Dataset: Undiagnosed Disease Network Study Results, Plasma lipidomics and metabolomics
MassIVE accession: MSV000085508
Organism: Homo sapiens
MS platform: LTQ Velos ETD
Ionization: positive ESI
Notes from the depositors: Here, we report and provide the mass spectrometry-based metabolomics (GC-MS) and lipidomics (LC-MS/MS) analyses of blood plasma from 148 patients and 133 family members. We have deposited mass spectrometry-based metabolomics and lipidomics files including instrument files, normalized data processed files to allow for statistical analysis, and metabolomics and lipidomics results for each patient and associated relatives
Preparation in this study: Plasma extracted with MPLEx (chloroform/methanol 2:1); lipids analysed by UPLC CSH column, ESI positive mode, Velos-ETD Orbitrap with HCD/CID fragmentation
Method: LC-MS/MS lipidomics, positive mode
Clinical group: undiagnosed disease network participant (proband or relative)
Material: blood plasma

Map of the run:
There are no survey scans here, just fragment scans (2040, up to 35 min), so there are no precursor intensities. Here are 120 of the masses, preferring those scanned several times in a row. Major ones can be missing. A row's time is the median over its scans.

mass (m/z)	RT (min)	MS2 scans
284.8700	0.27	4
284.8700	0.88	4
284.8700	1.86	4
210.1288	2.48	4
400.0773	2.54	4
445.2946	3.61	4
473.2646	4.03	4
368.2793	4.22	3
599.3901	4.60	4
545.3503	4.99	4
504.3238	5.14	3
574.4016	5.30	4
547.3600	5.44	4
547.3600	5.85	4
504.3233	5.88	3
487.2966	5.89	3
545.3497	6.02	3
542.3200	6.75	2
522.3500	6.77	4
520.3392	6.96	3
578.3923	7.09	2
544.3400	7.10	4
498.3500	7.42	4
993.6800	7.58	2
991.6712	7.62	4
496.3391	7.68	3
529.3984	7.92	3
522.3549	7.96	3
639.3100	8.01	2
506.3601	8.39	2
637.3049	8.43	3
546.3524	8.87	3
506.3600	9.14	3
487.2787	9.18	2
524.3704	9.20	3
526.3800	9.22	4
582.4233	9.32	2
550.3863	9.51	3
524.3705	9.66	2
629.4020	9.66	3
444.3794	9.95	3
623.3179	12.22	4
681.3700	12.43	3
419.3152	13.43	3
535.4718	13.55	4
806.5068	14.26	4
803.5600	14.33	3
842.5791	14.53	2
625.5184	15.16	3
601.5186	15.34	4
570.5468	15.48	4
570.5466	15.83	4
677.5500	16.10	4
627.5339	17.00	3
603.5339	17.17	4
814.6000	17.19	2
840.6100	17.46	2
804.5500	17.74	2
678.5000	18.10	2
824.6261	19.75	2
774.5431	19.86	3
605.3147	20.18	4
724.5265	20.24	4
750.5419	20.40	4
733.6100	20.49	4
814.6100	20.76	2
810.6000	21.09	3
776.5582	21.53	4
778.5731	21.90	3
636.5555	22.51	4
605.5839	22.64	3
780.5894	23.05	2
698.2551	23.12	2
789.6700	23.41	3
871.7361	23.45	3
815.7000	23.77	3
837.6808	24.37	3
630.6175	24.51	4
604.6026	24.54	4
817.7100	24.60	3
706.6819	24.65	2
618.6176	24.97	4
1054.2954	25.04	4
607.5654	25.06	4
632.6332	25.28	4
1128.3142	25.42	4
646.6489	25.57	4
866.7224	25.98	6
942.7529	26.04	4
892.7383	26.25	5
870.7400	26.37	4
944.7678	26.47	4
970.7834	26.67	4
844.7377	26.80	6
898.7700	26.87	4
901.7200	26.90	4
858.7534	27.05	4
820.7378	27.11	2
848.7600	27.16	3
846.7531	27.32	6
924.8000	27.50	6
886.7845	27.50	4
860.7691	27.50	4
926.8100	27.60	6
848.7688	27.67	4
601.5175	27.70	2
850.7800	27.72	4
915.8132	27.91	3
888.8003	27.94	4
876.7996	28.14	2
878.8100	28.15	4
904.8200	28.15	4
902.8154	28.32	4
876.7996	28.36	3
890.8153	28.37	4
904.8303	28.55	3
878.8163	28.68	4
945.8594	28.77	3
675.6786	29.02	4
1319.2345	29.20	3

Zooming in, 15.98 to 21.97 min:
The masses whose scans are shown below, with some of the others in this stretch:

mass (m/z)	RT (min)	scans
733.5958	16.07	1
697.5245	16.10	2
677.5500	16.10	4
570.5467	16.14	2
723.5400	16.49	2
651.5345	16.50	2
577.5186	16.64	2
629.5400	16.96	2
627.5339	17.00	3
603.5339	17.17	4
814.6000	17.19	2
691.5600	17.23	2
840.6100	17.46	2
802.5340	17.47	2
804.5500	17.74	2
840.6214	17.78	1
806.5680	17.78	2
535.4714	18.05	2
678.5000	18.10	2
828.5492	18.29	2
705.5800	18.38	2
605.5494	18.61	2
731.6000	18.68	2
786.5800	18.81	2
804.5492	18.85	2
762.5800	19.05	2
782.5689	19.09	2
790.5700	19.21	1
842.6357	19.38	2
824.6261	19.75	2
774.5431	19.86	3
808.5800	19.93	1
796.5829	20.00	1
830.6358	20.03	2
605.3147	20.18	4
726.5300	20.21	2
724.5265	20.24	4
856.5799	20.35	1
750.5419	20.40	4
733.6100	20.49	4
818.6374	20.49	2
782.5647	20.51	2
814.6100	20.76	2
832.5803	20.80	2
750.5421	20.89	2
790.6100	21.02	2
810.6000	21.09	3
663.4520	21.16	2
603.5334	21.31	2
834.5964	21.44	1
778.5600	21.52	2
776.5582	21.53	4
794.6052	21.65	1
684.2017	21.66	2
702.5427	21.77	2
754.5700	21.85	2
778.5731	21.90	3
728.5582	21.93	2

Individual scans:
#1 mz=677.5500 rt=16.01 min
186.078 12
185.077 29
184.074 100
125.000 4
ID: Reads as inorganic or metal-containing ion. A better scan would help confirm this. Confidence 0.78.

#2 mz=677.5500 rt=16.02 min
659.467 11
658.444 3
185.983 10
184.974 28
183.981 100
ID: Reads as inorganic or metal-containing ion. Confidence 0.80.

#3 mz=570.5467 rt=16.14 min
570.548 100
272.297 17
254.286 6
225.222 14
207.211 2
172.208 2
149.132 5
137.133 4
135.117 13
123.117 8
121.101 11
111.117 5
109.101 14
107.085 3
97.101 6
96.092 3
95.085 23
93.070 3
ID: By mass alone: 149.132 C11H17+, 137.133 C10H17+, 135.117 C10H15+, 123.117 C9H15+, 121.101 C9H13+, 111.117 C8H15+, 109.101 C8H13+, 107.085 C8H11+, 97.101 C7H13+, 95.085 C7H11+, 93.070 C7H9+. No confident formula. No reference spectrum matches.

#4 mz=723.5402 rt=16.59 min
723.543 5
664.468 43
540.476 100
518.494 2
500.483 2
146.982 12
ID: A weak lead: SM 34:2;O2, C39H77N2O6P, [M+Na]+. Confidence 0.55.
Peak assignments: 723.543 C39H77N2NaO6P+ (precursor); 664.468 C36H68NNaO6P+ (C3H9N lost); 540.476 C34H63NNaO2+ (C5H14NO4P lost); 146.982 C2H5NaO4P+

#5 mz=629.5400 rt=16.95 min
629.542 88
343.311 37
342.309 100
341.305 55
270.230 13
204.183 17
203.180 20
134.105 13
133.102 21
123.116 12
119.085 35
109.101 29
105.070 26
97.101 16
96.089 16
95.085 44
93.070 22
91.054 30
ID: Tentative composition C41H71O4+. What was isolated is the M+2 isotope of that ion. Confidence 0.67.

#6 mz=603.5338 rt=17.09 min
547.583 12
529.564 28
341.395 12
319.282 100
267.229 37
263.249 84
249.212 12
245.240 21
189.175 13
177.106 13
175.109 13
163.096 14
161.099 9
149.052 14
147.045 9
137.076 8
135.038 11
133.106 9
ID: Tentative composition C39H71O4+. A better scan would help confirm this. Some main peaks are unassigned, so the spectrum may be mixed.

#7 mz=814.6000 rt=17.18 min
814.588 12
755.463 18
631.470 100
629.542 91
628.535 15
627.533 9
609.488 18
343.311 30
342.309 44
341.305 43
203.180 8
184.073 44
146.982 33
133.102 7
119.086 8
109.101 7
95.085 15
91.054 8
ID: By mass alone: 133.102 C10H13+, 119.086 C9H11+, 109.101 C8H13+, 95.085 C7H11+, 91.054 C7H7+. No confident formula. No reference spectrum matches.

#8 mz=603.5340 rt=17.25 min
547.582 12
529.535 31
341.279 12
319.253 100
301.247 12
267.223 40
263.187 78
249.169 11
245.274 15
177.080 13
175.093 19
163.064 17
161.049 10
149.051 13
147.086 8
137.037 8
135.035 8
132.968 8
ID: Tentative composition C39H71O4+. A better scan would help confirm this. Some main peaks are unassigned, so the spectrum may be mixed.

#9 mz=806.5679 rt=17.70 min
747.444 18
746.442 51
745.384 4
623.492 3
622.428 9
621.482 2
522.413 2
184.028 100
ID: Tentative composition C46H81NO8P+. Confidence 0.82. Likely class: Glycerophospholipids. A better scan would help confirm this.
Peak assignments: 184.028 C8H9O3P+•

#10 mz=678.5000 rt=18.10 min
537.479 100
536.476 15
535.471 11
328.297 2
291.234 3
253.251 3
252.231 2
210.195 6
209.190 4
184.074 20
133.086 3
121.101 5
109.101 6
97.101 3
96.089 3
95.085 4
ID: Tentative composition C44H69ClNO2+. A better scan would help confirm this.

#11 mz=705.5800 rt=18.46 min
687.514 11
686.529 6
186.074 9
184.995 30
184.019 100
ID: Tentative composition C40H82O7P+. A better scan would help confirm this. Some main peaks are unassigned, so the spectrum may be mixed.

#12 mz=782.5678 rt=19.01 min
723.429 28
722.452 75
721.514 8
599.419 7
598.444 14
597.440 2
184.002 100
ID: Tentative composition C44H81NO8P+. Confidence 0.80. Likely class: Glycerophospholipids. A better scan would help confirm this.
Peak assignments: 598.444 C30H65NO8P+ (C14H16 lost)

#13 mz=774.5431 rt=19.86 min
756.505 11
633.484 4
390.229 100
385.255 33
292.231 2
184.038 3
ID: Ion formula C45H77NO7P+; adduct and structure open. A better scan would help confirm this.

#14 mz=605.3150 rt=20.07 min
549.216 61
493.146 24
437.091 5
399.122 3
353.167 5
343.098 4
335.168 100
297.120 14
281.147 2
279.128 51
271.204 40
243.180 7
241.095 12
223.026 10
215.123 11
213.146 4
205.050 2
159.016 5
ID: Ion formula C33H51O6P2+; adduct and structure open. A better scan would help confirm this.

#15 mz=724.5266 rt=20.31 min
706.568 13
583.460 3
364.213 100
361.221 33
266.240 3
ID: Tentative composition C41H75NO7P+.

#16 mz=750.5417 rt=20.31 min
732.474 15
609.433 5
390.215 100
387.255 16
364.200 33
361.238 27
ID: Tentative composition C43H77NO7P+. A better scan would help confirm this.

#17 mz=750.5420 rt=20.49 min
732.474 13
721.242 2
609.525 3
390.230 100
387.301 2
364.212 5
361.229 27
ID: Tentative composition C43H77NO7P+. A better scan would help confirm this.

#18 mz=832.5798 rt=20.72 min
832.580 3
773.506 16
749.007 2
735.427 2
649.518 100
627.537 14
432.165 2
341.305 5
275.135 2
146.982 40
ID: A weak lead: PC 38:4, C46H84NO8P, [M+Na]+. Confidence 0.50.
Peak assignments: 832.580 C46H84NNaO8P+ (precursor); 627.537 C41H71O4+; 341.305 C21H41O3+; 146.982 C2H5NaO4P+

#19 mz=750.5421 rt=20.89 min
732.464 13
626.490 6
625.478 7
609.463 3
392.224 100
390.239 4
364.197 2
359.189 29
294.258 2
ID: Ion formula C43H77NO7P+; adduct and structure open. A better scan would help confirm this.

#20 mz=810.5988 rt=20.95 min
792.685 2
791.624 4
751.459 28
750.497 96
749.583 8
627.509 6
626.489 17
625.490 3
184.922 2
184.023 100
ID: Ion formula C46H85NO8P+; adduct and structure open. A better scan would help confirm this. Some main peaks are unassigned, so the spectrum may be mixed.

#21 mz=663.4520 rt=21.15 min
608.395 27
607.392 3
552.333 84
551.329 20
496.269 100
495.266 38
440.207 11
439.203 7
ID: [M+H]+ of C42H63O4P, probably Tris(2,4-di-tert-butylphenyl)phosphate, CC(C)(C)c1ccc(OP(=O)(Oc2ccc(C(C)(C)C)cc2C(C)(C)C)Oc2ccc(C(C)(C)C)cc2C(C)(C)C)c(C(C)(C)C)c1.

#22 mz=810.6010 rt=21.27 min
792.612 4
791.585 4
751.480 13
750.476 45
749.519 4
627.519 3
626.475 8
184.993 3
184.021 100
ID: Tentative composition C46H85NO8P+.

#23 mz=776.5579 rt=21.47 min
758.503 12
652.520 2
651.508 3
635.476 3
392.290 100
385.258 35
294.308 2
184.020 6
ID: Ion formula C45H79NO7P+; adduct and structure open. A better scan would help confirm this.

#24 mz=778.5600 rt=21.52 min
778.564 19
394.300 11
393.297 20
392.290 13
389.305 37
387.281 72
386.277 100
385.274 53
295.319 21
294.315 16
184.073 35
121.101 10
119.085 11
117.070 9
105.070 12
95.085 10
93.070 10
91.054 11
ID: By mass alone: 121.101 C9H13+, 119.085 C9H11+, 117.070 C9H9+, 105.070 C8H9+, 95.085 C7H11+, 93.070 C7H9+, 91.054 C7H7+. No confident formula. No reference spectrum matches.

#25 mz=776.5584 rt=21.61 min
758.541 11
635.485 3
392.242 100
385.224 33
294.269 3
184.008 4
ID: Ion formula C45H79NO7P+; adduct and structure open. A better scan would help confirm this.

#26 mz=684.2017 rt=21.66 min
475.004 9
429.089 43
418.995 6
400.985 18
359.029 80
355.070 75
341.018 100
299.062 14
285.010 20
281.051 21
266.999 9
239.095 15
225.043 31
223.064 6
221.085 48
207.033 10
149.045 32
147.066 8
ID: By mass alone: 149.045 C5H9O5+, 147.066 C6H11O4+. No confident formula. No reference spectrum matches.

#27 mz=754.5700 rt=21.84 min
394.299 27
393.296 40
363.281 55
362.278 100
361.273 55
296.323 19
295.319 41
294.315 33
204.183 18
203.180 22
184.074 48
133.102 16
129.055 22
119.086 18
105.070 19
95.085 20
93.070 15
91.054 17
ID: By mass alone: 133.102 C10H13+, 129.055 C6H9O3+, 119.086 C9H11+, 105.070 C8H9+, 95.085 C7H11+, 93.070 C7H9+, 91.054 C7H7+. Often a marker: 91.054 (benzyl or tropylium); isomers are possible. No confident formula. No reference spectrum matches.

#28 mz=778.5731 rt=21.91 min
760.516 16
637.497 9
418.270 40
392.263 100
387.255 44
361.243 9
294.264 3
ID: Ion formula C45H81NO7P+; adduct and structure open. Confidence 0.93. Likely class: Glycerophospholipids. A better scan would help confirm this.
Peak assignments: 637.497 C38H70O5P+ (C7H11NO2 lost); 387.255 C27H33NO+•

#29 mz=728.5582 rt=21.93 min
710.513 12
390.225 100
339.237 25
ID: Ion formula C41H79NO7P+; adduct and structure open. A better scan would help confirm this.

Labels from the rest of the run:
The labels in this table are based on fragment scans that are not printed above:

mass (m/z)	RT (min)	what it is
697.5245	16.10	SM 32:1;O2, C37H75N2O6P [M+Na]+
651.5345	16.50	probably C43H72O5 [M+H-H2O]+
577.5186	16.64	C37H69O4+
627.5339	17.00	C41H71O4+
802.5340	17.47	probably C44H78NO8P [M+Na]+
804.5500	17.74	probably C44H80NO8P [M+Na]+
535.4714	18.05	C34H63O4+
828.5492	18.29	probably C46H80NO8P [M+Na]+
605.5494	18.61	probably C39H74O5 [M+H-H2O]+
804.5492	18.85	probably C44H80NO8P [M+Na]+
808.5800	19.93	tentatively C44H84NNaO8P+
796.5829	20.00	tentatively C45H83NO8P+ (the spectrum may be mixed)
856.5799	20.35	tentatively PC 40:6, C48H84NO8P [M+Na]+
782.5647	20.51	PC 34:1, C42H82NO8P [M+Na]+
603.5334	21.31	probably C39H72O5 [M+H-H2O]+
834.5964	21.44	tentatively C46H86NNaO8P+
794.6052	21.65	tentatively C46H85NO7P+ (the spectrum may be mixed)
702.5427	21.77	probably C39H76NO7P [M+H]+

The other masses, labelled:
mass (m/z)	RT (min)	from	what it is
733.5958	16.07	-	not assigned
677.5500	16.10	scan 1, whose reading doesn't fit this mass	not assigned
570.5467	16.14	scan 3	not assigned
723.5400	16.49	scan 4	tentatively SM 34:2;O2, C39H77N2O6P [M+Na]+
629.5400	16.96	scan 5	perhaps an isotope peak of C41H71O4+
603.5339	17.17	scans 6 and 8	tentatively C39H71O4+ (the spectrum may be mixed)
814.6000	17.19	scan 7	not assigned
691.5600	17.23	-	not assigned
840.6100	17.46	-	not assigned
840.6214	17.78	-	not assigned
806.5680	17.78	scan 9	tentatively C46H81NO8P+
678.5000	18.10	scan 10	tentatively C44H69ClNO2+
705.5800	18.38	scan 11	tentatively C40H82O7P+ (the spectrum may be mixed)
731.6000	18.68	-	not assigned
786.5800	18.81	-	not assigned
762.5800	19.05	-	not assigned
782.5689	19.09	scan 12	tentatively C44H81NO8P+
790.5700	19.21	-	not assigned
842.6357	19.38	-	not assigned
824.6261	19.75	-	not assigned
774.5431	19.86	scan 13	probably C45H77NO7P+
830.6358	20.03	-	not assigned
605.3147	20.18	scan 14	probably C33H51O6P2+
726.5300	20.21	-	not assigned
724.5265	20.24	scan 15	tentatively C41H75NO7P+
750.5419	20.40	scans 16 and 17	tentatively C43H77NO7P+
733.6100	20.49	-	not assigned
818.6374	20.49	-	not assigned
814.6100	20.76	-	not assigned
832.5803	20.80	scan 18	tentatively PC 38:4, C46H84NO8P [M+Na]+
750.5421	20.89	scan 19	probably C43H77NO7P+
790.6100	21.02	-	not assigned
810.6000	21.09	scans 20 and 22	probably C46H85NO8P+ (the spectrum may be mixed)
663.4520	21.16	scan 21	likely Tris(2,4-di-tert-butylphenyl)phosphate, C42H63O4P [M+H]+, usually a lab contaminant
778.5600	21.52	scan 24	not assigned
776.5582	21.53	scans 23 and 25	probably C45H79NO7P+
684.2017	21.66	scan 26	not assigned
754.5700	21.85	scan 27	not assigned
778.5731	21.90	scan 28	probably C45H81NO7P+
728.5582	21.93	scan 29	probably C41H79NO7P+